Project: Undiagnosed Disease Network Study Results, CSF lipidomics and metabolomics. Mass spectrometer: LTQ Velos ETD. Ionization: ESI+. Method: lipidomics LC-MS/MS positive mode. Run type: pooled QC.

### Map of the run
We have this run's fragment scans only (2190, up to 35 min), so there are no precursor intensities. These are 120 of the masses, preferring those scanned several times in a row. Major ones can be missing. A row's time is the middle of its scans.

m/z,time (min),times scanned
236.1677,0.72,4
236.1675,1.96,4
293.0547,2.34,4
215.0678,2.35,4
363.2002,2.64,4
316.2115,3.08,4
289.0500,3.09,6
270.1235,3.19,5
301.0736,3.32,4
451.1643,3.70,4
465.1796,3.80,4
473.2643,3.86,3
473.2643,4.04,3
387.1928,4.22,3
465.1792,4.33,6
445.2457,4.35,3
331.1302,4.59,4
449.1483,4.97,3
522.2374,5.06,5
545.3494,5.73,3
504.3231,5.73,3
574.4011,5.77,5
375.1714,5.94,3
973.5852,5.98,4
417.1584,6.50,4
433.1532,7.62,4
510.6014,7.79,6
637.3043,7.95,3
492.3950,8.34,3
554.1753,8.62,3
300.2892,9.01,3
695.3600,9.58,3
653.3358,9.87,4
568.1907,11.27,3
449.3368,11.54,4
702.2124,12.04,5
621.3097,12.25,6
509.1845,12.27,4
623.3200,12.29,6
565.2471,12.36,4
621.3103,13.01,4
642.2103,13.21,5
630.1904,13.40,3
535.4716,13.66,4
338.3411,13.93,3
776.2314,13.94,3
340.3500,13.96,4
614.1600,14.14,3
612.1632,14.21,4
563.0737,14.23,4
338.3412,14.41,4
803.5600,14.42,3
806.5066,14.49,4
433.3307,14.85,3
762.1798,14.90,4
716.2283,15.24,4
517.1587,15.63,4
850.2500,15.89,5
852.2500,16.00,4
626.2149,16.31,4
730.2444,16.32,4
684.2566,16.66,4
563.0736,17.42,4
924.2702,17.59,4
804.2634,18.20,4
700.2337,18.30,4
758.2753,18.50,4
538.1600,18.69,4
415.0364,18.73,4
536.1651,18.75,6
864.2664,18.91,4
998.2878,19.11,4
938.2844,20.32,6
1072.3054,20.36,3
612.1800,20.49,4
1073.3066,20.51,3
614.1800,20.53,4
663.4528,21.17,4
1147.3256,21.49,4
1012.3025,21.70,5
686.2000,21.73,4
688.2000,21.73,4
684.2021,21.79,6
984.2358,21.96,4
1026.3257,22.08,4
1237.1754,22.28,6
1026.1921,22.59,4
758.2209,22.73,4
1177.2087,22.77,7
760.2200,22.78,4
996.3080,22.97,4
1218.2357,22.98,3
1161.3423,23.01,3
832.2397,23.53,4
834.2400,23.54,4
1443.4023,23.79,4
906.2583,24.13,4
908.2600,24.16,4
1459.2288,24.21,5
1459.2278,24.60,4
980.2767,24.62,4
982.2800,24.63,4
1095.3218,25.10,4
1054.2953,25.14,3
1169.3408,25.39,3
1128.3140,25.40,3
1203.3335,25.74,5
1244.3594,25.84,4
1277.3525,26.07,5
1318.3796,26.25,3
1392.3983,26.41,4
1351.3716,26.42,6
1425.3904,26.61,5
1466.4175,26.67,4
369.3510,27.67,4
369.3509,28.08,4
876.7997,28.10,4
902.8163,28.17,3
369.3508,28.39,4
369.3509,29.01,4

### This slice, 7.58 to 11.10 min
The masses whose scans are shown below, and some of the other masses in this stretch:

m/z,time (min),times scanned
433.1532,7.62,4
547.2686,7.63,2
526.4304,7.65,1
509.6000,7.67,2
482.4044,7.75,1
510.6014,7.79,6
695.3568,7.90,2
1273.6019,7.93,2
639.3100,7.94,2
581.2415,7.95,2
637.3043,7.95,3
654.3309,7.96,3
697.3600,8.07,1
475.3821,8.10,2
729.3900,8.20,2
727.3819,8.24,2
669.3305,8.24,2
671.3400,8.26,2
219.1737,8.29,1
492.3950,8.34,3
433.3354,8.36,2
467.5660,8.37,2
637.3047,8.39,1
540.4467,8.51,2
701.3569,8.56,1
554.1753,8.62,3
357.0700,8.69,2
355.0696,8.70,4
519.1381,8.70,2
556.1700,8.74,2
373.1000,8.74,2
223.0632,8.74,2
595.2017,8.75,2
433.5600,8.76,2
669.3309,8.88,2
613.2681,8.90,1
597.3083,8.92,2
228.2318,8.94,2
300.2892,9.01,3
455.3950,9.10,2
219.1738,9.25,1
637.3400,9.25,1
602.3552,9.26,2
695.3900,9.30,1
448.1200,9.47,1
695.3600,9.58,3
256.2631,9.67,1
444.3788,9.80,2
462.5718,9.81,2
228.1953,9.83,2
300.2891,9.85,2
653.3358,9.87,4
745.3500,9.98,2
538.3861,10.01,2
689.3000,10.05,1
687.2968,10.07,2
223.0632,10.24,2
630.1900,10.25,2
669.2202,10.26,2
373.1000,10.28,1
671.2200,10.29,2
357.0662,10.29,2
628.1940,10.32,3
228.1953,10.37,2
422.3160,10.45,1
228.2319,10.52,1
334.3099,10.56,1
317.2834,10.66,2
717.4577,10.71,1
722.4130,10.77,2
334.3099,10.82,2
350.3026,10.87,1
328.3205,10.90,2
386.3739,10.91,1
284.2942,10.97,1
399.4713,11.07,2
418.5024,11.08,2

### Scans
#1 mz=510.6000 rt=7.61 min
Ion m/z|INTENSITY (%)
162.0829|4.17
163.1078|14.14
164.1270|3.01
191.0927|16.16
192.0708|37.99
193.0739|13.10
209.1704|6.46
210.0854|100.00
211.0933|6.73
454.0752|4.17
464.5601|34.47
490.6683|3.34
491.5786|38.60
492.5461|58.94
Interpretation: Neutral losses: C2H6O to 464.5601. By mass alone: 163.1078 C6H15N2O3+. No formula scored well. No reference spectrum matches.

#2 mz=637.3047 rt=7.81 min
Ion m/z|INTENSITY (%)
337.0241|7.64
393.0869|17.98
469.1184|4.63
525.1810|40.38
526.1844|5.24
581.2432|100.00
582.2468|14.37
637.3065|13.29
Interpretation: Tentative composition C33H51O8P2+.
Peak formulas, by exact mass:
  m/z 337.0241 C11H15O8P2+
  m/z 393.0869 C15H23O8P2+
  m/z 469.1184 C21H27O8P2+
  m/z 525.1810 C25H35O8P2+
  m/z 581.2432 C29H43O8P2+ (C4H8 lost)
  m/z 637.3065 C33H51O8P2+ precursor
Chance of each structure for C33H50O8P2 [M+H]+:
  CC(C)(C)c1ccc(OP2(=O)OCC3(CO2)COP(=O)(Oc2ccc(C(C)(C)C)cc2C(C)(C)C)OC3)c(C(C)(C)C)c1 (0.47)
  none of these (0.53)

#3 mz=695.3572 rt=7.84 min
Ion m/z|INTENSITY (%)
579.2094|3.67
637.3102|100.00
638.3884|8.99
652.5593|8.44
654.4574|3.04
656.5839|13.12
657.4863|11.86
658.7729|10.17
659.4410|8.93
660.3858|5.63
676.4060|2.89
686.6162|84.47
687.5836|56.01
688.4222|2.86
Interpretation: Tentative composition C35H57N2O8P2+. This ion alone may not settle the call. Much of the strong signal is not assigned to this ion.

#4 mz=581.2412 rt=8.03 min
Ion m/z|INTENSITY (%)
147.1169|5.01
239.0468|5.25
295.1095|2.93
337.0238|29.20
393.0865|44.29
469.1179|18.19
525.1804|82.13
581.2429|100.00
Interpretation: Neutral losses: C4H8 to 525.1804. By mass alone: 147.1169 C11H15+. Ranked ion formulas (unconfirmed): C29H43O8P2+ 0.19; C23H42NaO15+ 0.15. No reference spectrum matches.

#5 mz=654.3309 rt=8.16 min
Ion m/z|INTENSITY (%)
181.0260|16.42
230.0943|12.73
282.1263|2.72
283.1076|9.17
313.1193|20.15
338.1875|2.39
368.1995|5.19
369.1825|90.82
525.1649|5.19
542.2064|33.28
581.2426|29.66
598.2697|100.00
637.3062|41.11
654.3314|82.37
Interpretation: Tentative composition C33H54NO8P2+. A better scan would help confirm this.
Peak formulas, by exact mass:
  m/z 181.0260 C5H10O5P+
  m/z 230.0943 C10H17NO3P+
  m/z 313.1193 C15H22O5P+
  m/z 368.1995 C19H31NO4P+
  m/z 369.1825 C19H30O5P+
  m/z 542.2064 C25H38NO8P2+
  m/z 581.2426 C29H43O8P2+ (C4H11N lost)
  m/z 598.2697 C29H46NO8P2+ (C4H8 lost)
  m/z 637.3062 C33H51O8P2+ (NH3 lost)
  m/z 654.3314 C33H54NO8P2+ precursor

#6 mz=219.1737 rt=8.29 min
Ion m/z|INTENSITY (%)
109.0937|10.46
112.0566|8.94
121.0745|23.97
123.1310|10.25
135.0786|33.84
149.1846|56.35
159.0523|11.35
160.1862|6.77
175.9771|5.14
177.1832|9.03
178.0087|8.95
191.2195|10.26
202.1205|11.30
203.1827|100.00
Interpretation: Tentative composition C15H23O+. A better scan would help confirm this. Much of the strong signal is not assigned to this ion.

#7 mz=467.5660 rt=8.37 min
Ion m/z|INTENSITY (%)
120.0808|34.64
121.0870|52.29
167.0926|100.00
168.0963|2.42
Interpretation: By mass alone: 167.0926 C7H11N4O+, 120.0808 C8H10N+. Often a marker: 120.0808 (phenylalanine immonium); isomers are possible. No formula scored well. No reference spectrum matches.

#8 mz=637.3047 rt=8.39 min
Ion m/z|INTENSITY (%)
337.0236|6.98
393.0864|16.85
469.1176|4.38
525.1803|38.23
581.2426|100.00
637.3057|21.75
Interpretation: Neutral losses: C4H8 to 581.2426. Ranked ion formulas (unconfirmed): C33H51O8P2+ 0.35. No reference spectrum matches.

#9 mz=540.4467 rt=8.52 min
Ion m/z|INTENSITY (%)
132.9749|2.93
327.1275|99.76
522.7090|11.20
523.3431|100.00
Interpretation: Tentative composition C28H62NO8+. A better scan would help confirm this. Much of the strong signal is not assigned to this ion.

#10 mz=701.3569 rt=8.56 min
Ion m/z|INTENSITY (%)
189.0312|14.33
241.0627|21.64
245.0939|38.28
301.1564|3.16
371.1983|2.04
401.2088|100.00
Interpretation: Tentative composition C35H59O10P2+.
Peak formulas, by exact mass:
  m/z 189.0312 C7H10O4P+
  m/z 241.0627 C11H14O4P+
  m/z 245.0939 C11H18O4P+
  m/z 401.2088 C20H34O6P+

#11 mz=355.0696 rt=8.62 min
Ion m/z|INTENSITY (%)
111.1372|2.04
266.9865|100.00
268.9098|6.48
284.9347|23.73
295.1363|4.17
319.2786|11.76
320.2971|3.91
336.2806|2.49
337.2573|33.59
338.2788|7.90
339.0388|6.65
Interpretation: Reads as siloxane background ion. A better scan would help confirm this.

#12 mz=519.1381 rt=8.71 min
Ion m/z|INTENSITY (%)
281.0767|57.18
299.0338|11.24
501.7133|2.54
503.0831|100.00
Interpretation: Reads as siloxane background ion. A better scan would help confirm this.

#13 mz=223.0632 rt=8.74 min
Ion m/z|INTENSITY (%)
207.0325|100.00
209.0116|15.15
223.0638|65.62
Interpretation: Reads as siloxane background ion.

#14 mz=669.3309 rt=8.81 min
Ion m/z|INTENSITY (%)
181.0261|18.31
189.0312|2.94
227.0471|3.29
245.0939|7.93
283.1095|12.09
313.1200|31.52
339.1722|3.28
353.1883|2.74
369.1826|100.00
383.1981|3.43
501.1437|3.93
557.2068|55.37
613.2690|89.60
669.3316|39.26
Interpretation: Neutral losses: C4H8 to 613.2690. Ranked ion formulas (unconfirmed): C34H55O9P2+ 0.20. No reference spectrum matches.

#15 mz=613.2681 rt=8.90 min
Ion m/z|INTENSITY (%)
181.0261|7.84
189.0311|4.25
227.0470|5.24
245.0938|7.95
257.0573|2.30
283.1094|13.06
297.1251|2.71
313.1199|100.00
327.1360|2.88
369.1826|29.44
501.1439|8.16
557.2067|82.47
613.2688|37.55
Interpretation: Neutral losses: C4H8 to 557.2067. Ranked ion formulas (unconfirmed): C30H47O9P2+ 0.38. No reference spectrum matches.

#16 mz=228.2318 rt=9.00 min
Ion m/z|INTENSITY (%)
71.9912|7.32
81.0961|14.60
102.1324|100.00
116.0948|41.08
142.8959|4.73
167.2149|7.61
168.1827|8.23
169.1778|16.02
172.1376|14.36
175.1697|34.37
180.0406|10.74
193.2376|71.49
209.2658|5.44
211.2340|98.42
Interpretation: Tentative composition C14H30NO+. A better scan would help confirm this. Much of the strong signal is not assigned to this ion.

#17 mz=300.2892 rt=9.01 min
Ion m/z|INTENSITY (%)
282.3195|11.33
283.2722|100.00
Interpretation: Composition C18H38NO2+; not identified further. Much of the strong signal is not assigned to this ion.

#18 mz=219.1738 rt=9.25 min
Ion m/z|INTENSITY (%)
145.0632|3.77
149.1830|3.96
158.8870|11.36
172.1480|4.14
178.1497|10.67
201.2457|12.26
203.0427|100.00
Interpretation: Tentative composition C15H23O+. Much of the strong signal is not assigned to this ion.

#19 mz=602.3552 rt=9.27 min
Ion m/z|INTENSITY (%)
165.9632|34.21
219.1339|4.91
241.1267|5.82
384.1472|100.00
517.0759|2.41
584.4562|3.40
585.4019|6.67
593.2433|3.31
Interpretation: Composition C34H49N3NaO5+; not identified further. A better scan would help confirm this.

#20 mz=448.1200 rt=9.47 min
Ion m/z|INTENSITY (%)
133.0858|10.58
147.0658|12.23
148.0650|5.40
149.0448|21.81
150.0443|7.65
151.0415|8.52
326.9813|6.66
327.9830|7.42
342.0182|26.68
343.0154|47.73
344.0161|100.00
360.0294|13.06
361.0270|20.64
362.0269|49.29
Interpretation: By mass alone: 149.0448 C5H9O5+, 133.0858 C6H13O3+. No formula scored well. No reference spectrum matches.

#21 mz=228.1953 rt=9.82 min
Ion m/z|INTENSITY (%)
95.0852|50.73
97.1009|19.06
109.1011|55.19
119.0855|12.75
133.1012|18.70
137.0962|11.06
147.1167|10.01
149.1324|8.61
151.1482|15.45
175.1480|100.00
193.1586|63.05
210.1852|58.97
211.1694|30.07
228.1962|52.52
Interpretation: Composition C13H26NO2+; not identified further.
Peak formulas, by exact mass:
  m/z 95.0852 C7H11+
  m/z 97.1009 C7H13+
  m/z 109.1011 C8H13+
  m/z 119.0855 C9H11+
  m/z 133.1012 C10H13+
  m/z 147.1167 C11H15+
  m/z 149.1324 C11H17+
  m/z 151.1482 C11H19+ (C2H7NO2 lost)
  m/z 175.1480 C13H19+ (2 H2O + NH3 lost)
  m/z 193.1586 C13H21O+ (H2O + NH3 lost)
  m/z 210.1852 C13H24NO+ (H2O lost)
  m/z 211.1694 C13H23O2+ (NH3 lost)
  m/z 228.1962 C13H26NO2+ precursor

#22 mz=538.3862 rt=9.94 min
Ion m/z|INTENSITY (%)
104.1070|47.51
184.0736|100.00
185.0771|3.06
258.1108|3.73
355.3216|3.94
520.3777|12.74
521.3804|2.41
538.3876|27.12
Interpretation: lysophosphatidylcholine; LPC 19:0; C27H56NO7P; [M+H]+. The spectrum gives chain length, not branching or attachment site.
Peak formulas, by exact mass:
  m/z 104.1070 C5H14NO+
  m/z 184.0736 C5H15NO4P+
  m/z 520.3777 C27H55NO6P+ (H2O lost)
  m/z 538.3876 C27H57NO7P+ precursor

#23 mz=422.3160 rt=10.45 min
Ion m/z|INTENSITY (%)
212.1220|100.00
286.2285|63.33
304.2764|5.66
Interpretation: Tentative composition C27H40N3O+.

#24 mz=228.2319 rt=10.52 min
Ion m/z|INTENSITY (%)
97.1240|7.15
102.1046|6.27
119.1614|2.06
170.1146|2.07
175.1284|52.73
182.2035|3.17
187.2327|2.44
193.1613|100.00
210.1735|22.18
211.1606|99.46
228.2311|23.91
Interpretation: Tentative composition C14H30NO+. A better scan would help confirm this. Much of the strong signal is not assigned to this ion.

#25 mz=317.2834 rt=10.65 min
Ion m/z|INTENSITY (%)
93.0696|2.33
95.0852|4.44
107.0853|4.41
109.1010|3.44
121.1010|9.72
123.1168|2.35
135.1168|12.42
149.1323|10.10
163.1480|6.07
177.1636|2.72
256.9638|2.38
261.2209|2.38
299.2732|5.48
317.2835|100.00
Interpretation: Composition C22H37O+; not identified further.
Peak formulas, by exact mass:
  m/z 93.0696 C7H9+
  m/z 95.0852 C7H11+
  m/z 107.0853 C8H11+
  m/z 109.1010 C8H13+
  m/z 121.1010 C9H13+
  m/z 123.1168 C9H15+
  m/z 135.1168 C10H15+
  m/z 149.1323 C11H17+
  m/z 163.1480 C12H19+
  m/z 177.1636 C13H21+
  m/z 261.2209 C18H29O+ (C4H8 lost)
  m/z 299.2732 C22H35+ (H2O lost)
  m/z 317.2835 C22H37O+ precursor

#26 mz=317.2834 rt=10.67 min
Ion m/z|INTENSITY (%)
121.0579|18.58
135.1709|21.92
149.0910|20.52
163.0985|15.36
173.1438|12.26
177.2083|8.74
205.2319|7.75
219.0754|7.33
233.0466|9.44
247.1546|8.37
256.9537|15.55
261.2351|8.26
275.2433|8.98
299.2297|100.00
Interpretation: Composition C22H37O+; not identified further. A better scan would help confirm this. Much of the strong signal is not assigned to this ion.

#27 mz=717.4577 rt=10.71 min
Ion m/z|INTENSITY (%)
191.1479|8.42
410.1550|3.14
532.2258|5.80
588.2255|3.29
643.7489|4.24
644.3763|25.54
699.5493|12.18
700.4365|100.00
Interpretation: Tentative composition C42H61N4O6+. A better scan would help confirm this.

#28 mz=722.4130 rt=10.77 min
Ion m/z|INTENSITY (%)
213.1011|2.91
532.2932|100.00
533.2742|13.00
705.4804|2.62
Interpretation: [M+Na]+ of C42H57N3O6; best candidate, uncertain: Antioxidant TH-1790, Cc1cc(C(C)(C)C)c(O)c(C)c1Cn1c(=O)n(Cc2c(C)cc(C(C)(C)C)c(O)c2C)c(=O)n(Cc2c(C)cc(C(C)(C)C)c(O)c2C)c1=O. A better scan would help confirm this.
Peak formulas, by exact mass:
  m/z 532.2932 C33H39N3NaO2+
  m/z 533.2742 C30H40NNaO6+•
Chance of each structure for C42H57N3O6 [M+Na]+:
  Antioxidant TH-1790, Cc1cc(C(C)(C)C)c(O)c(C)c1Cn1c(=O)n(Cc2c(C)cc(C(C)(C)C)c(O)c2C)c(=O)n(Cc2c(C)cc(C(C)(C)C)c(O)c2C)c1=O (0.53)
  CCc1cc(Cn2c(=O)n(Cc3cc(CC)c(O)c(C(C)(C)C)c3)c(=O)n(Cc3cc(CC)c(O)c(C(C)(C)C)c3)c2=O)cc(C(C)(C)C)c1O (0.03)
  CC(C)c1cc(Cn2c(=O)n(Cc3cc(C(C)C)c(O)c(C(C)C)c3)c(=O)n(Cc3cc(C(C)C)c(O)c(C(C)C)c3)c2=O)cc(C(C)C)c1O (0.03)
  none of these (0.41)

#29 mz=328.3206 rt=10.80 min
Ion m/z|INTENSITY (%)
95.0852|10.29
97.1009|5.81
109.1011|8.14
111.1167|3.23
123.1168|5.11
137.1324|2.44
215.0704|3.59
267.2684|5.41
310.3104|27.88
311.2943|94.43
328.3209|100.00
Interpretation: [M+H]+ of C20H41NO2; probably NAE 18:0, CCCCCCCCCCCCCCCCCC(=O)NCCO or a near isomer.
Peak formulas, by exact mass:
  m/z 95.0852 C7H11+
  m/z 97.1009 C7H13+
  m/z 109.1011 C8H13+
  m/z 123.1168 C9H15+
  m/z 267.2684 C18H35O+ (C2H7NO lost)
  m/z 310.3104 C20H40NO+ (H2O lost)
  m/z 311.2943 C20H39O2+ (NH3 lost)
  m/z 328.3209 C20H42NO2+ precursor

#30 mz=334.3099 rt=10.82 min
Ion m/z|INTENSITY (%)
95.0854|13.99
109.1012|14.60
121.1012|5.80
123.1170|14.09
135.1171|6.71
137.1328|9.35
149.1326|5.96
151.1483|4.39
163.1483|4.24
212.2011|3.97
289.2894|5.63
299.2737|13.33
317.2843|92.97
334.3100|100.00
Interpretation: Composition C22H40NO+; not identified further.
Peak formulas, by exact mass:
  m/z 95.0854 C7H11+
  m/z 109.1012 C8H13+
  m/z 121.1012 C9H13+
  m/z 123.1170 C9H15+
  m/z 135.1171 C10H15+
  m/z 137.1328 C10H17+
  m/z 149.1326 C11H17+
  m/z 151.1483 C11H19+
  m/z 163.1483 C12H19+
  m/z 212.2011 C13H26NO+
  m/z 289.2894 C21H37+ (CH3NO lost)
  m/z 299.2737 C22H35+ (H2O + NH3 lost)
  m/z 317.2843 C22H37O+ (NH3 lost)
  m/z 334.3100 C22H40NO+ precursor

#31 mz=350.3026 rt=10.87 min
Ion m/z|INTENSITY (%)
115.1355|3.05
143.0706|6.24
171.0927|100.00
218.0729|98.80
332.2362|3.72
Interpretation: Appears at about the same time as scan 29, and the two masses fit one molecule, C20H41NO2, as [M+H]+ there and [M+Na]+ here. So this ion is probably C20H41NNaO2+.

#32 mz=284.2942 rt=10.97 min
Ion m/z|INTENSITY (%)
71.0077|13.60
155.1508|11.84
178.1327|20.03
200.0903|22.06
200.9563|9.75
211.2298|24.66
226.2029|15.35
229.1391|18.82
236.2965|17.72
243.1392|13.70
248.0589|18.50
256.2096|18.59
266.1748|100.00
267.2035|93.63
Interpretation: Tentative composition C18H38NO+.

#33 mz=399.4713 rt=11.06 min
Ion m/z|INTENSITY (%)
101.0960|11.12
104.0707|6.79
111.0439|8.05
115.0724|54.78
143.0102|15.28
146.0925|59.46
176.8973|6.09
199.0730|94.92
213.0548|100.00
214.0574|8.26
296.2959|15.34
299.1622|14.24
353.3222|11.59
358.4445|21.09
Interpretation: By mass alone: 146.0925 C5H12N3O2+, 111.0439 C6H7O2+, 104.0707 C4H10NO2+, 101.0960 C6H13O+. No formula scored well. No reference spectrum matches.

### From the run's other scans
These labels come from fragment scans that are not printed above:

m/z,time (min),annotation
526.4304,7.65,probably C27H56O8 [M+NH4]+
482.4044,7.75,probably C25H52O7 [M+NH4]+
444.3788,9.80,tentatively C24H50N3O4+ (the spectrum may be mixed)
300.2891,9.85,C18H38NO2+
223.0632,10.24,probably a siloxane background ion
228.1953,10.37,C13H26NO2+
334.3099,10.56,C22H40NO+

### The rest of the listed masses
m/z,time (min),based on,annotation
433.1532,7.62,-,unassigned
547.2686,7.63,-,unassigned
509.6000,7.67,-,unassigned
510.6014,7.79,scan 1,unassigned
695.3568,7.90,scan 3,tentatively C35H57N2O8P2+ (the spectrum may be mixed)
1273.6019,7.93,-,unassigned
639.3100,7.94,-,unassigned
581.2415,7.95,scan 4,unassigned
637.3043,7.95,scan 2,tentatively C33H51O8P2+
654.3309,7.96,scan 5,tentatively C33H54NO8P2+
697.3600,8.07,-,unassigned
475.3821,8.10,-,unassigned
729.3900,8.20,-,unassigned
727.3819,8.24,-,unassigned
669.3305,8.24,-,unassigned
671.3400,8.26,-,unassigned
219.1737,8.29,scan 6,tentatively C15H23O+ (the spectrum may be mixed)
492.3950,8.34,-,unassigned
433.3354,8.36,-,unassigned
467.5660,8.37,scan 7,unassigned
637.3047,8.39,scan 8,unassigned
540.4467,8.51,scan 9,tentatively C28H62NO8+ (the spectrum may be mixed)
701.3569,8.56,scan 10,tentatively C35H59O10P2+
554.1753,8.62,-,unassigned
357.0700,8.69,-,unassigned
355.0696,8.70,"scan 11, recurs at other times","probably a siloxane background ion (perhaps background, or a peak's tail)"
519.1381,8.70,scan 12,probably a siloxane background ion
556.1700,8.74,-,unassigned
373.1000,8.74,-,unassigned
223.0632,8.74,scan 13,probably a siloxane background ion
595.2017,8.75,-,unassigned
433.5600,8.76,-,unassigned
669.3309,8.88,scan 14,unassigned
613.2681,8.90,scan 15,unassigned
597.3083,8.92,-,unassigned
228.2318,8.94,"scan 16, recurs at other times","tentatively C14H30NO+ (the spectrum may be mixed) (perhaps background, or a peak's tail)"
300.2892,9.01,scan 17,probably C18H38NO2+ (the spectrum may be mixed)
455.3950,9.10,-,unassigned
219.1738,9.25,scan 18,tentatively C15H23O+ (the spectrum may be mixed)
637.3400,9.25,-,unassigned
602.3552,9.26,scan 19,probably C34H49N3NaO5+
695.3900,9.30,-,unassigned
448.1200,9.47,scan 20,unassigned
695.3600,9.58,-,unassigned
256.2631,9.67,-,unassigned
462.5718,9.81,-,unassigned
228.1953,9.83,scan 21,C13H26NO2+
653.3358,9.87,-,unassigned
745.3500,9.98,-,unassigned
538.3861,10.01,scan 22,"LPC 19:0, C27H56NO7P [M+H]+"
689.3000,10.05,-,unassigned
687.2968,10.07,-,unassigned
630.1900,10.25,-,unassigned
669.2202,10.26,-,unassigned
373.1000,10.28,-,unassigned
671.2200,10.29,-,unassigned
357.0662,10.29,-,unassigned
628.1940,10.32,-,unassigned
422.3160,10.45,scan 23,tentatively C27H40N3O+
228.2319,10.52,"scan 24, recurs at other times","tentatively C14H30NO+ (the spectrum may be mixed) (perhaps background, or a peak's tail)"
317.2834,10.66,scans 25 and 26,C22H37O+
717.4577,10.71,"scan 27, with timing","probably [M+NH4]+ of the molecule that gives 722.4130 (tentatively Antioxidant TH-1790), usually a lab contaminant"
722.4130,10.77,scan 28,"tentatively Antioxidant TH-1790, C42H57N3O6 [M+Na]+, usually a lab contaminant"
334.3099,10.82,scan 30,C22H40NO+
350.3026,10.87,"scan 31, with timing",probably [M+Na]+ of the molecule that gives 328.3205 (likely NAE 18:0 or an isomer)
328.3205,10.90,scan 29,"likely NAE 18:0 or an isomer, C20H41NO2 [M+H]+"
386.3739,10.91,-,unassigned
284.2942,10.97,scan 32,tentatively C18H38NO+
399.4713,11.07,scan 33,unassigned
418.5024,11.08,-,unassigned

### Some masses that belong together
- At 10.77 min, 2 masses probably come from one molecule, tentatively Antioxidant TH-1790 (C42H57N3O6), usually a lab contaminant: 722.4130 [M+Na]+ and 717.4577 [M+NH4]+.
- At 10.90 min, 2 masses probably come from one molecule, likely NAE 18:0 or an isomer (C20H41NO2): 328.3205 [M+H]+ and 350.3026 [M+Na]+.